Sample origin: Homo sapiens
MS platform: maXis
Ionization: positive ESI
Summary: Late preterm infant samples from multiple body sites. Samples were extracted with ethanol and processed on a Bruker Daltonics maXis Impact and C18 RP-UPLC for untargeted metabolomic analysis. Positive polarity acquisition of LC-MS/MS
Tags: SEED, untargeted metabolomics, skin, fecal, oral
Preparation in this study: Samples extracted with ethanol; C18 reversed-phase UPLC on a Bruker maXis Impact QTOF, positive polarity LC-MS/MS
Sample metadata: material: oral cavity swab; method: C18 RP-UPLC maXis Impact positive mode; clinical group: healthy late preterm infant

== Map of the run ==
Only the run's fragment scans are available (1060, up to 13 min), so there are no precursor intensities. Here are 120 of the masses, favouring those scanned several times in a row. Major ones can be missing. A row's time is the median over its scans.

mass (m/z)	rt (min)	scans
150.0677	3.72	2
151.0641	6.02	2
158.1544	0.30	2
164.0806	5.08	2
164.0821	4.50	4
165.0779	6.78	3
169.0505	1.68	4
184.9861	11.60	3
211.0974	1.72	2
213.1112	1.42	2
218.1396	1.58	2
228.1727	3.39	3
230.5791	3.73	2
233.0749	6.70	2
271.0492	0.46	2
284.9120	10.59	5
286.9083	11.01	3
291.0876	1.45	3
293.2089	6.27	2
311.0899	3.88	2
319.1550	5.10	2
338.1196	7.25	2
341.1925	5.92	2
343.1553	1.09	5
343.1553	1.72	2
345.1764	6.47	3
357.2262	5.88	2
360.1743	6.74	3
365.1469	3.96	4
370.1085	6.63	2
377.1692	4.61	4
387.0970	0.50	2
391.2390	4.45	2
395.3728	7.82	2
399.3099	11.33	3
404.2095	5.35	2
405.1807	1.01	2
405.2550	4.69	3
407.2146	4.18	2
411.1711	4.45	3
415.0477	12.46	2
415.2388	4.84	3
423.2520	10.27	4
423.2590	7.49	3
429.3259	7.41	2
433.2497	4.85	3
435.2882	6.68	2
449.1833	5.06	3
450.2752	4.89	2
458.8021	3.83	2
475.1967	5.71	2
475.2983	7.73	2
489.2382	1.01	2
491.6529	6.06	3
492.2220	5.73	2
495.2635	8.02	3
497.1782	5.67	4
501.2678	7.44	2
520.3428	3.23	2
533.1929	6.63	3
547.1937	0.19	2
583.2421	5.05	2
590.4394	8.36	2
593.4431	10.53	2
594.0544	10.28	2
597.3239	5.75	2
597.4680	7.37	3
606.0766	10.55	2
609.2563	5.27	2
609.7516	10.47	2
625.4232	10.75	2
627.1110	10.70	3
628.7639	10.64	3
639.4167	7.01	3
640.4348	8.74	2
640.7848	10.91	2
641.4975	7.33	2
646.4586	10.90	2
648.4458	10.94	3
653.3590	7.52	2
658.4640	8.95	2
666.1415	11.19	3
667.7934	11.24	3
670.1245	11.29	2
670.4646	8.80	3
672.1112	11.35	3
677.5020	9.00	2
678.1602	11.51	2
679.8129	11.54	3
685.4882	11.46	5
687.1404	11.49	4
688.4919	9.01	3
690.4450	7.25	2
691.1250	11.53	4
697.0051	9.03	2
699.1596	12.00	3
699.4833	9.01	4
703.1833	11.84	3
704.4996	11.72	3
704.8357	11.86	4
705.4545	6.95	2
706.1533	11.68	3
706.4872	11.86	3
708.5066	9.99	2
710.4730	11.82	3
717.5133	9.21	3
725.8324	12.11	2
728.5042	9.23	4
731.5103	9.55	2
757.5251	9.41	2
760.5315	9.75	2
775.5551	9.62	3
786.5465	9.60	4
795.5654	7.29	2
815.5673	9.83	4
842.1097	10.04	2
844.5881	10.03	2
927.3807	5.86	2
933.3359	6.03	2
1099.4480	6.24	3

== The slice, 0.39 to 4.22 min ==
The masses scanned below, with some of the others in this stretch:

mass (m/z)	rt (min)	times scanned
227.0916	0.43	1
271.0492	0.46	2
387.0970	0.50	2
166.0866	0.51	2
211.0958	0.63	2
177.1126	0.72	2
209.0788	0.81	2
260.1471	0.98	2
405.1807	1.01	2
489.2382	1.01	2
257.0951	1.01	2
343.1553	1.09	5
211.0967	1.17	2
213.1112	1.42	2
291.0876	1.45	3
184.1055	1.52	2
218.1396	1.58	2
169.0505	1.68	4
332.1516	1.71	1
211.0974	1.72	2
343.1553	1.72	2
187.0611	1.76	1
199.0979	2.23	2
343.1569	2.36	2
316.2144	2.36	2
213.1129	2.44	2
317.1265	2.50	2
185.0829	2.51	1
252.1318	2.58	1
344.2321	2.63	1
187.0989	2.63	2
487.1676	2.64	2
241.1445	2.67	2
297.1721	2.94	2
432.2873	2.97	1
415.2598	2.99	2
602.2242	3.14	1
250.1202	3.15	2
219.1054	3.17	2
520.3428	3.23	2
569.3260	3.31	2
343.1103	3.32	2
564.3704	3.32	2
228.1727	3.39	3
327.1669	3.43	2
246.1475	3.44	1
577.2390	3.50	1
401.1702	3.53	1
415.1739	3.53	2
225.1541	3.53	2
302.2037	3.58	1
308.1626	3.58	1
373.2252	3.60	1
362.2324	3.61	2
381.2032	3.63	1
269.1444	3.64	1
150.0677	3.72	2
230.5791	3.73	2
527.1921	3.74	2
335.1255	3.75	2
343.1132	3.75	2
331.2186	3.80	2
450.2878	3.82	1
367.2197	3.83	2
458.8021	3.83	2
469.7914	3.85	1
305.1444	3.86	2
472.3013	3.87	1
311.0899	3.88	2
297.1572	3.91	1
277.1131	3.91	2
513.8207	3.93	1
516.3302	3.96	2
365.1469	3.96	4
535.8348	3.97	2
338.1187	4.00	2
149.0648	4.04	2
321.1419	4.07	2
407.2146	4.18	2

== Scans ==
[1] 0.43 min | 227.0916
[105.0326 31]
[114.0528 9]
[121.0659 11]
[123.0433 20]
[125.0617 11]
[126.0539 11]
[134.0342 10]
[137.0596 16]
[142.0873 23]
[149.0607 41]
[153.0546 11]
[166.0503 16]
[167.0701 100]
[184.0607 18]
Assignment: The ion is C11H15O5+.
Annotated peaks:
- 167.0701 C9H11O3+ (C2H4O2 lost)
- 153.0546 C8H9O3+ (C3H6O2 lost)
- 149.0607 C9H9O2+ (C2H6O3 lost)
- 137.0596 C8H9O2+ (C3H6O3 lost)
- 125.0617 C7H9O2+
- 123.0433 C7H7O2+
- 121.0659 C8H9O+
- 105.0326 C7H5O+

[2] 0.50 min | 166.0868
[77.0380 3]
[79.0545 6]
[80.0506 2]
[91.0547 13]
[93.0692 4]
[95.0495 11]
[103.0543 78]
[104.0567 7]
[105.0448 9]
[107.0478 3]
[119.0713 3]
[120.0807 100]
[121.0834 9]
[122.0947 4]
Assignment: Phenylalanine, C9H11NO2, [M+H]+, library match (level 2). SMILES OC(=O)C(N)Cc1ccccc1. Compound class: Organic acids and derivatives > Carboxylic acids and derivatives.
Annotated peaks:
- 120.0807 C8H10N+ phenylalanine immonium
- 107.0478 C7H7O+ (C2H5NO lost)
- 103.0543 C8H7+ (CH5NO2 lost)
- 95.0495 C6H7O+ (C3H5NO lost)
- 93.0692 C7H9+ (*Cc1ccccc1)
- 91.0547 C7H7+ benzyl/tropylium
- 79.0545 C6H7+ (*c1ccccc1)

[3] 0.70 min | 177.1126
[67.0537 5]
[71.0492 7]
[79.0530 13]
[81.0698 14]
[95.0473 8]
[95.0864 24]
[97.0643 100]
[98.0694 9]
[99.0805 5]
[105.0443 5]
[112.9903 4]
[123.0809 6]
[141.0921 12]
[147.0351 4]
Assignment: Ion C8H17O4+, likely [M+H]+ of C8H16O4; structure open.
Possible structures for C8H16O4 [M+H]+ (probability):
- CC(O)C1(O)CCC(O)OC1C (in silico) (0.14)
- 2,4,6-trimethyloxane-3,4,5-triol, CC1OC(C)C(O)C(C)(O)C1O (0.10)
- not listed (0.76)
Annotated peaks:
- 141.0921 C8H13O2+ (2 H2O lost)
- 123.0809 C8H11O+ (3 H2O lost)
- 99.0805 C6H11O+ (C2H6O3 lost)
- 97.0643 C6H9O+
- 95.0864 C7H11+
- 81.0698 C6H9+
- 79.0530 C6H7+
- 71.0492 C4H7O+
- 67.0537 C5H7+

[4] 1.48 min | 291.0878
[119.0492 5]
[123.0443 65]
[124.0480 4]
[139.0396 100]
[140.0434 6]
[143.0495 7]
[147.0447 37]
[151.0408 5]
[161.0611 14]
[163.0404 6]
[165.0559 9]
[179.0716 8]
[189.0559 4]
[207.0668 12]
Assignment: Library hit: epicatechin; C15H14O6; [M+H]+; Oc1cc(O)c2c(c1)OC(c1ccc(O)c(O)c1)C(O)C2. The isomer 3`,4,4`,5,7-Pentahydroxyflavan (Oc1cc(O)c2c(c1)OC(c1ccc(O)c(O)c1)CC2O) fits about as well. Class: Phenylpropanoids and polyketides > Flavonoids.
Annotated peaks:
- 207.0668 C11H11O4+ (C4H4O2 lost)
- 189.0559 C11H9O3+
- 179.0716 C10H11O3+
- 165.0559 C9H9O3+
- 163.0404 C9H7O3+
- 161.0611 C10H9O2+
- 151.0408 C8H7O3+
- 147.0447 C9H7O2+
- 143.0495 C10H7O+
- 139.0396 C7H7O3+
- 123.0443 C7H7O2+
- 119.0492 C8H7O+

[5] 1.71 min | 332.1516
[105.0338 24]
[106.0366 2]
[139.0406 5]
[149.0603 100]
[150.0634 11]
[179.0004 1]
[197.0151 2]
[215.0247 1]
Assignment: Diethylene glycol dibenzoate, O=C(OCCOCCOC(=O)c1ccccc1)c1ccccc1; C18H18O5, [M+NH4]+. No standard was run. Likely class: Benzene and substituted derivatives.
Possible structures for C18H18O5 [M+NH4]+ (probability):
- Diethylene glycol dibenzoate, O=C(OCCOCCOC(=O)c1ccccc1)c1ccccc1 (0.97)
- not listed (0.03)
Annotated peaks:
- 149.0603 C9H9O2+ (*CCOC(=O)c1ccccc1)
- 139.0406 C7H7O3+
- 105.0338 C7H5O+ benzoyl

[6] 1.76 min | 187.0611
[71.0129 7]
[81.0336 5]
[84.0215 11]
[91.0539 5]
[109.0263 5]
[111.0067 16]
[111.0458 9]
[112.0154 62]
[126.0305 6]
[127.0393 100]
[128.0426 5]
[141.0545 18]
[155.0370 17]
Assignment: Ion C8H11O5+, likely [M+H]+ of C8H10O5; structure open.
Possible structures for C8H10O5 [M+H]+ (probability):
- COC1=CC(=O)C(OC)(OC)C1=O (in silico) (0.09)
- COC1=CC(=O)C(O)C(OC)C1=O (in silico) (0.03)
- not listed (0.88)
Annotated peaks:
- 141.0545 C7H9O3+ (CH2O2 lost)
- 127.0393 C6H7O3+ (C2H4O2 lost)
- 111.0458 C6H7O2+ (C2H4O3 lost)
- 111.0067 C5H3O3+ (C3H8O2 lost)
- 91.0539 C7H7+ (CH4O5 lost)
- 81.0336 C5H5O+
- 71.0129 C3H3O2+

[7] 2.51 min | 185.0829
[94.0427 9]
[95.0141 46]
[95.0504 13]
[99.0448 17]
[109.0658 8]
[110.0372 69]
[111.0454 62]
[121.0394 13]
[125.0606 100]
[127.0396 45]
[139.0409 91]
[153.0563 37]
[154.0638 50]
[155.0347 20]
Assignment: Ion C9H13O4+, likely [M+H]+ of C9H12O4; structure open. Likely class: Phenols.
Possible structures for C9H12O4 [M+H]+ (probability):
- 3,4,5-Trimethoxyphenol, COc1cc(O)cc(OC)c1OC (0.37)
- 2,4,5-trimethoxyphenol, COc1cc(OC)c(OC)cc1O (0.06)
- 2,3,5-trimethoxyphenol, COc1cc(O)c(OC)c(OC)c1 (0.06)
- not listed (0.51)
Annotated peaks:
- 155.0347 C7H7O4+ (C2H6 lost)
- 153.0563 C8H9O3+ (CH4O lost)
- 139.0409 C7H7O3+ (C2H6O lost)
- 127.0396 C6H7O3+ (C3H6O lost)
- 125.0606 C7H9O2+ (C2H4O2 lost)
- 111.0454 C6H7O2+ (C3H6O2 lost)
- 109.0658 C7H9O+ (C2H4O3 lost)
- 99.0448 C5H7O2+ (C4H6O2 lost)
- 95.0504 C6H7O+ (C3H6O3 lost)
- 95.0141 C5H3O2+ (C4H10O2 lost)

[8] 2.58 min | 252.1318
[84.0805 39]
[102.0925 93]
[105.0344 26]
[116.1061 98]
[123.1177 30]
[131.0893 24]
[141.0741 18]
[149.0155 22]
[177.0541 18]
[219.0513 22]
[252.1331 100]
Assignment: Small ions: 84.0805 C5H10N+. Possible markers: 84.0805 (lysine or pipecolate immonium). Candidate ion formulas, none certain: C12H18N3O3+ 0.10. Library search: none.

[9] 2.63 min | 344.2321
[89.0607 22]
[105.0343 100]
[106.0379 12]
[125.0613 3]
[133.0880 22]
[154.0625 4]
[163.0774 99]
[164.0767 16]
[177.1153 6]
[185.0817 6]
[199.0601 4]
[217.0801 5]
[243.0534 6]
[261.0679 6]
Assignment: heptaethylene glycol, OCCOCCOCCOCCOCCOCCOCCO; C14H30O8, [M+NH4]+. No standard was run.
Possible structures for C14H30O8 [M+NH4]+ (probability):
- heptaethylene glycol, OCCOCCOCCOCCOCCOCCOCCO (0.94)
- not listed (0.06)
Annotated peaks:
- 185.0817 C9H13O4+
- 163.0774 C10H11O2+
- 133.0880 C6H13O3+ (*CCOCCOCCO)
- 105.0343 C7H5O+
- 89.0607 C4H9O2+ (*CCOCCO)

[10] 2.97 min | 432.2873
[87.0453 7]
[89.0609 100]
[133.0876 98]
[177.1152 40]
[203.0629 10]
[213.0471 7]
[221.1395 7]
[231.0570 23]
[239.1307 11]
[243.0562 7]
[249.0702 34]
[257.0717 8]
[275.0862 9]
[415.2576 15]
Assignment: The ion is C18H42NO10+. Likely class: Organooxygen compounds.
Annotated peaks:
- 415.2576 C18H39O10+ (NH3 lost)
- 221.1395 C10H21O5+
- 133.0876 C6H13O3+
- 89.0609 C4H9O2+
- 87.0453 C4H7O2+

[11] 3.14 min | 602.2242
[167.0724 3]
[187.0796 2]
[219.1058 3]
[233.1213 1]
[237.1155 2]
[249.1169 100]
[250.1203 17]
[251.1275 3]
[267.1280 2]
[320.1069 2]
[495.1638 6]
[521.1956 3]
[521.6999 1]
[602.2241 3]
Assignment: The ion is C29H33N5NaO8+. This ion alone may not settle the call.

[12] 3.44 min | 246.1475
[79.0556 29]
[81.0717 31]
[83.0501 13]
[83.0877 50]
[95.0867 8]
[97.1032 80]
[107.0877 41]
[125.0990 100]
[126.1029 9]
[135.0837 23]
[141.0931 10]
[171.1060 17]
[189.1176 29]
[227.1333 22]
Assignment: Small ions: 141.0931 C8H13O2+, 97.1032 C7H13+, 95.0867 C7H11+, 81.0717 C6H9+, 79.0556 C6H7+. No formula scored well. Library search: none.

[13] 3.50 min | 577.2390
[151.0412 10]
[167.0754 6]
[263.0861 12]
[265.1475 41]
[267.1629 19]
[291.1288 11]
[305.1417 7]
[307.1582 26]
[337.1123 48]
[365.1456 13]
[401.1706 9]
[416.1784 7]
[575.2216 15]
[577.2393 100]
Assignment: Candidate ion formulas, none certain: C27H37N4O8S+ 0.12. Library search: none.

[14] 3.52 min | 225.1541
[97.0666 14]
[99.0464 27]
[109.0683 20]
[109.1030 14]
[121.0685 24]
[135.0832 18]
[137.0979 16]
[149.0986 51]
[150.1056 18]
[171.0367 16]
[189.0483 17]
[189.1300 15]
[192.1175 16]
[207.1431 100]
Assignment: Neutral losses: H2O to 207.1431. No formula scored well. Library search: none.

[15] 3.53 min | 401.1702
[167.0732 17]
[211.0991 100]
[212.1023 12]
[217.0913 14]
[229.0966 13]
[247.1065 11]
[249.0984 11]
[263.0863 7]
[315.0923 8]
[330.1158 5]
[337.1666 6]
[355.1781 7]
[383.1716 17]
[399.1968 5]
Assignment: Candidate ion formulas, none certain: C21H25N2O6+ 0.37. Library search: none.

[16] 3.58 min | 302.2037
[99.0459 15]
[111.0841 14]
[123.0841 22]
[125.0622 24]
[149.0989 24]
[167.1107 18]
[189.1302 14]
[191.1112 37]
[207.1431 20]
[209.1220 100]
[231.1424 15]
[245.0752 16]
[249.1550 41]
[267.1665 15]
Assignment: Neutral losses: H2O + NH3 to 267.1665. Small ions: 99.0459 C5H7O2+. No formula scored well. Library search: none.

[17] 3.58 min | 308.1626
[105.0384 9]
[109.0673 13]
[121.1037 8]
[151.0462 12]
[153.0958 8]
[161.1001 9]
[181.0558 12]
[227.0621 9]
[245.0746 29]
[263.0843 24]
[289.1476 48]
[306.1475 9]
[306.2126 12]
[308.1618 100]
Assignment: No formula scored well. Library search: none.

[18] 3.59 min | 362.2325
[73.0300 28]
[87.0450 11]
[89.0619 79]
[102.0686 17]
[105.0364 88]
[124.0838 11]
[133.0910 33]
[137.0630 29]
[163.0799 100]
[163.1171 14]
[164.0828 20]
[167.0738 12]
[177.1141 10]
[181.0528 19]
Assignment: Small ions: 87.0450 C4H7O2+, 73.0300 C3H5O2+. No formula scored well. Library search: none.

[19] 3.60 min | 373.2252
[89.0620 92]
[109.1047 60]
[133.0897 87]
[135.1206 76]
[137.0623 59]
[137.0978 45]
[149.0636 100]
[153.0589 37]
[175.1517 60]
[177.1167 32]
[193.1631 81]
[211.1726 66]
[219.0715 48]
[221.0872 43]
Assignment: Ion formula probably C19H33O7+. Much of the strong signal is not assigned to this ion.

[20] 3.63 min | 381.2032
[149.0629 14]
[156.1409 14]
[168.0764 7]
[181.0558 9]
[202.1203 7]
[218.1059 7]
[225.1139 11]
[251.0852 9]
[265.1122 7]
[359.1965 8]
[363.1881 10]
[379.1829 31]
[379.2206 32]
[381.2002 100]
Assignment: No formula scored well. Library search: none.

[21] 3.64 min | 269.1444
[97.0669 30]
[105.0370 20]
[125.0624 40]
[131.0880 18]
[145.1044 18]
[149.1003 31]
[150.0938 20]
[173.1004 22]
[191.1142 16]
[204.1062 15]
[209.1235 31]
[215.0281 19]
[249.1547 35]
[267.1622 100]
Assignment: Neutral losses: C2H4O2 to 209.1235. No formula scored well. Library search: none.

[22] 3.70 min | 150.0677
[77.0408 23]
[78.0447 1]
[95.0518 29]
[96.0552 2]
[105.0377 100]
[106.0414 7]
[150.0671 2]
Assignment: Ion formula probably C7H8N3O+. A better scan would help confirm this. Much of the strong signal is not assigned to this ion.

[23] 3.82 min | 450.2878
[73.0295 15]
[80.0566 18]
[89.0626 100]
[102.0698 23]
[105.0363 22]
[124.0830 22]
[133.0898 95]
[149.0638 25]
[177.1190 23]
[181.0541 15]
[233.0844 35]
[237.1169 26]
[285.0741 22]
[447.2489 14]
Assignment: Small ions: 73.0295 C3H5O2+. No formula scored well. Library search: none.

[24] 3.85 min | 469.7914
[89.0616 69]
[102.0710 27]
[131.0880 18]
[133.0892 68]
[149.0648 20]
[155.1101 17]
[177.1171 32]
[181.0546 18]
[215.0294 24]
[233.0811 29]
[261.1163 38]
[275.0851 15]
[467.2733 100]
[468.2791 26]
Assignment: Small ions: 89.0616 C4H9O2+. Possible markers: 89.0616 (polyethylene glycol unit). No formula scored well. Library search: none.

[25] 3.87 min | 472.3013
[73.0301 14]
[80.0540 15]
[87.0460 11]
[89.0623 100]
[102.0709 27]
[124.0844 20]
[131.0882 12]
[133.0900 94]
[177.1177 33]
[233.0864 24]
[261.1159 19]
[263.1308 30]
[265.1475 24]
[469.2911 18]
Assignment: Small ions: 87.0460 C4H7O2+, 73.0301 C3H5O2+. No formula scored well. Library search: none.

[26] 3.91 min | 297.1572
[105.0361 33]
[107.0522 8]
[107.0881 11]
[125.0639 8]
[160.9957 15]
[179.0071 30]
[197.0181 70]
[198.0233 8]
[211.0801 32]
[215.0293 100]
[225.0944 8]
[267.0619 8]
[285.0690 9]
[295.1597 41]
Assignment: Ion formula probably C18H21N2O2+. A better scan would help confirm this. Much of the strong signal is not assigned to this ion.

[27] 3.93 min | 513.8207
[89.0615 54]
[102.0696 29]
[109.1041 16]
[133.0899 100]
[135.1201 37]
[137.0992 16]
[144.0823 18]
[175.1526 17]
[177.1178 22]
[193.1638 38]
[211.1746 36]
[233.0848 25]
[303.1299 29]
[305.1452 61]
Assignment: Small ions: 89.0615 C4H9O2+. Possible markers: 89.0615 (polyethylene glycol unit). No formula scored well. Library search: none.

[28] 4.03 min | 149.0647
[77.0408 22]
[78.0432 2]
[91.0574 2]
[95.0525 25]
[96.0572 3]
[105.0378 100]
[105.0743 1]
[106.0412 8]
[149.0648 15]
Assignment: Candidate ion formulas, none certain: C6H13O2S+ 0.20. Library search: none.

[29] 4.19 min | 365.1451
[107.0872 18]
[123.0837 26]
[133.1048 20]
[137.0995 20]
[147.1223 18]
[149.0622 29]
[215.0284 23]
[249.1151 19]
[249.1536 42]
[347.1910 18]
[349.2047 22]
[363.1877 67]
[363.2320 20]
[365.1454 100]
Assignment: Small ions: 107.0872 C8H11+. No formula scored well. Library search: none.

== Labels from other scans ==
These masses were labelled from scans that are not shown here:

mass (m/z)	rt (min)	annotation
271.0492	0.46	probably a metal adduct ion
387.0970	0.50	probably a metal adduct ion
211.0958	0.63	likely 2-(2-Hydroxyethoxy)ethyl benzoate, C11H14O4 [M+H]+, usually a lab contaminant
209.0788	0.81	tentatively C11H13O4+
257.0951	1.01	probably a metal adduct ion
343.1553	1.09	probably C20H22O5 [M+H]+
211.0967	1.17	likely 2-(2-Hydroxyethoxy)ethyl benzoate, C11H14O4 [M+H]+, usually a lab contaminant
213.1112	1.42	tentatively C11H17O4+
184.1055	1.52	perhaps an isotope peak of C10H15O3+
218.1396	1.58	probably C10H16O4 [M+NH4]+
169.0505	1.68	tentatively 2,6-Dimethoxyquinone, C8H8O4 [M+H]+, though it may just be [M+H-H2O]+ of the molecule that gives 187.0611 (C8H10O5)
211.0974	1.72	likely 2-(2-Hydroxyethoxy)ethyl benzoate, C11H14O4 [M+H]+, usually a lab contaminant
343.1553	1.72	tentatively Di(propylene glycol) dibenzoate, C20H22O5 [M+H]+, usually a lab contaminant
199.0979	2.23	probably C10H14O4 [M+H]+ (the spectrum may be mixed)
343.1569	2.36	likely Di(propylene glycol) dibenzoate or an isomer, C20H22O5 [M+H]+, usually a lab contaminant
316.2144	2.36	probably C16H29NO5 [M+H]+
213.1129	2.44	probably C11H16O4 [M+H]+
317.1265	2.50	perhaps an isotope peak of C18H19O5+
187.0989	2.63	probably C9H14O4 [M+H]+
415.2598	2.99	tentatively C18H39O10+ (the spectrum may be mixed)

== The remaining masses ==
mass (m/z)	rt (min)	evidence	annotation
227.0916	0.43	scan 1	C11H15O5+
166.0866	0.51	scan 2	putatively Phenylalanine, C9H11NO2 [M+H]+
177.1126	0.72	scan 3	probably C8H16O4 [M+H]+
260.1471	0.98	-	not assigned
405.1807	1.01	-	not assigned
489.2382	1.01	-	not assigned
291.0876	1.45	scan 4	putatively epicatechin or an isomer, C15H14O6 [M+H]+
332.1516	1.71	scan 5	Diethylene glycol dibenzoate, C18H18O5 [M+NH4]+, usually a lab contaminant
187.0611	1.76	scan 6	probably C8H10O5 [M+H]+
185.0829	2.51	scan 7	probably C9H12O4 [M+H]+
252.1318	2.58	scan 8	not assigned
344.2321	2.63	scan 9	heptaethylene glycol, C14H30O8 [M+NH4]+, usually a lab contaminant
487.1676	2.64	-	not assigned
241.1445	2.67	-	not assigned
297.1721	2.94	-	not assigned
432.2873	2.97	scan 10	C18H42NO10+
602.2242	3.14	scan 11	probably C29H33N5NaO8+
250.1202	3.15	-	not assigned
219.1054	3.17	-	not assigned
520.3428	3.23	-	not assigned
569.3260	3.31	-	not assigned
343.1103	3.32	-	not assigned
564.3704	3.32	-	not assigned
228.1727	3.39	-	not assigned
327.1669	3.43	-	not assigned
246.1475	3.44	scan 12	not assigned
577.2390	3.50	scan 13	not assigned
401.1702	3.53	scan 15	not assigned
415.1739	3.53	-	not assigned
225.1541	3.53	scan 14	not assigned
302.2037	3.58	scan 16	not assigned
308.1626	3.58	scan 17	not assigned
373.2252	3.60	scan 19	tentatively C19H33O7+ (the spectrum may be mixed)
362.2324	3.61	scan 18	not assigned
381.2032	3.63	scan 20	not assigned
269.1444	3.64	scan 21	not assigned
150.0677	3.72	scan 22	tentatively C7H8N3O+ (the spectrum may be mixed)
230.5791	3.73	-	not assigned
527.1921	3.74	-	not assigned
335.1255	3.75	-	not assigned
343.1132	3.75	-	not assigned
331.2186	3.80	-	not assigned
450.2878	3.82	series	likely an ethoxylated polymer, in a series 44.026 Da apart in neutral mass
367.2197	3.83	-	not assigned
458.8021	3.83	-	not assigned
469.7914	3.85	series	likely an ethoxylated polymer, in a series 44.026 Da apart in neutral mass
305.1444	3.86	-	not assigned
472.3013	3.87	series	likely an ethoxylated polymer, in a series 44.026 Da apart in neutral mass
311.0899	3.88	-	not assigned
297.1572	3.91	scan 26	tentatively C18H21N2O2+ (the spectrum may be mixed)
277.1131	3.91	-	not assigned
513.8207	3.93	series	likely an ethoxylated polymer, in a series 44.026 Da apart in neutral mass
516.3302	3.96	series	likely an ethoxylated polymer, in a series 44.026 Da apart in neutral mass
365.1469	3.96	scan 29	not assigned
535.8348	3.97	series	likely an ethoxylated polymer, in a series 44.026 Da apart in neutral mass
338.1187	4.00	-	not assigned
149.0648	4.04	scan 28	not assigned
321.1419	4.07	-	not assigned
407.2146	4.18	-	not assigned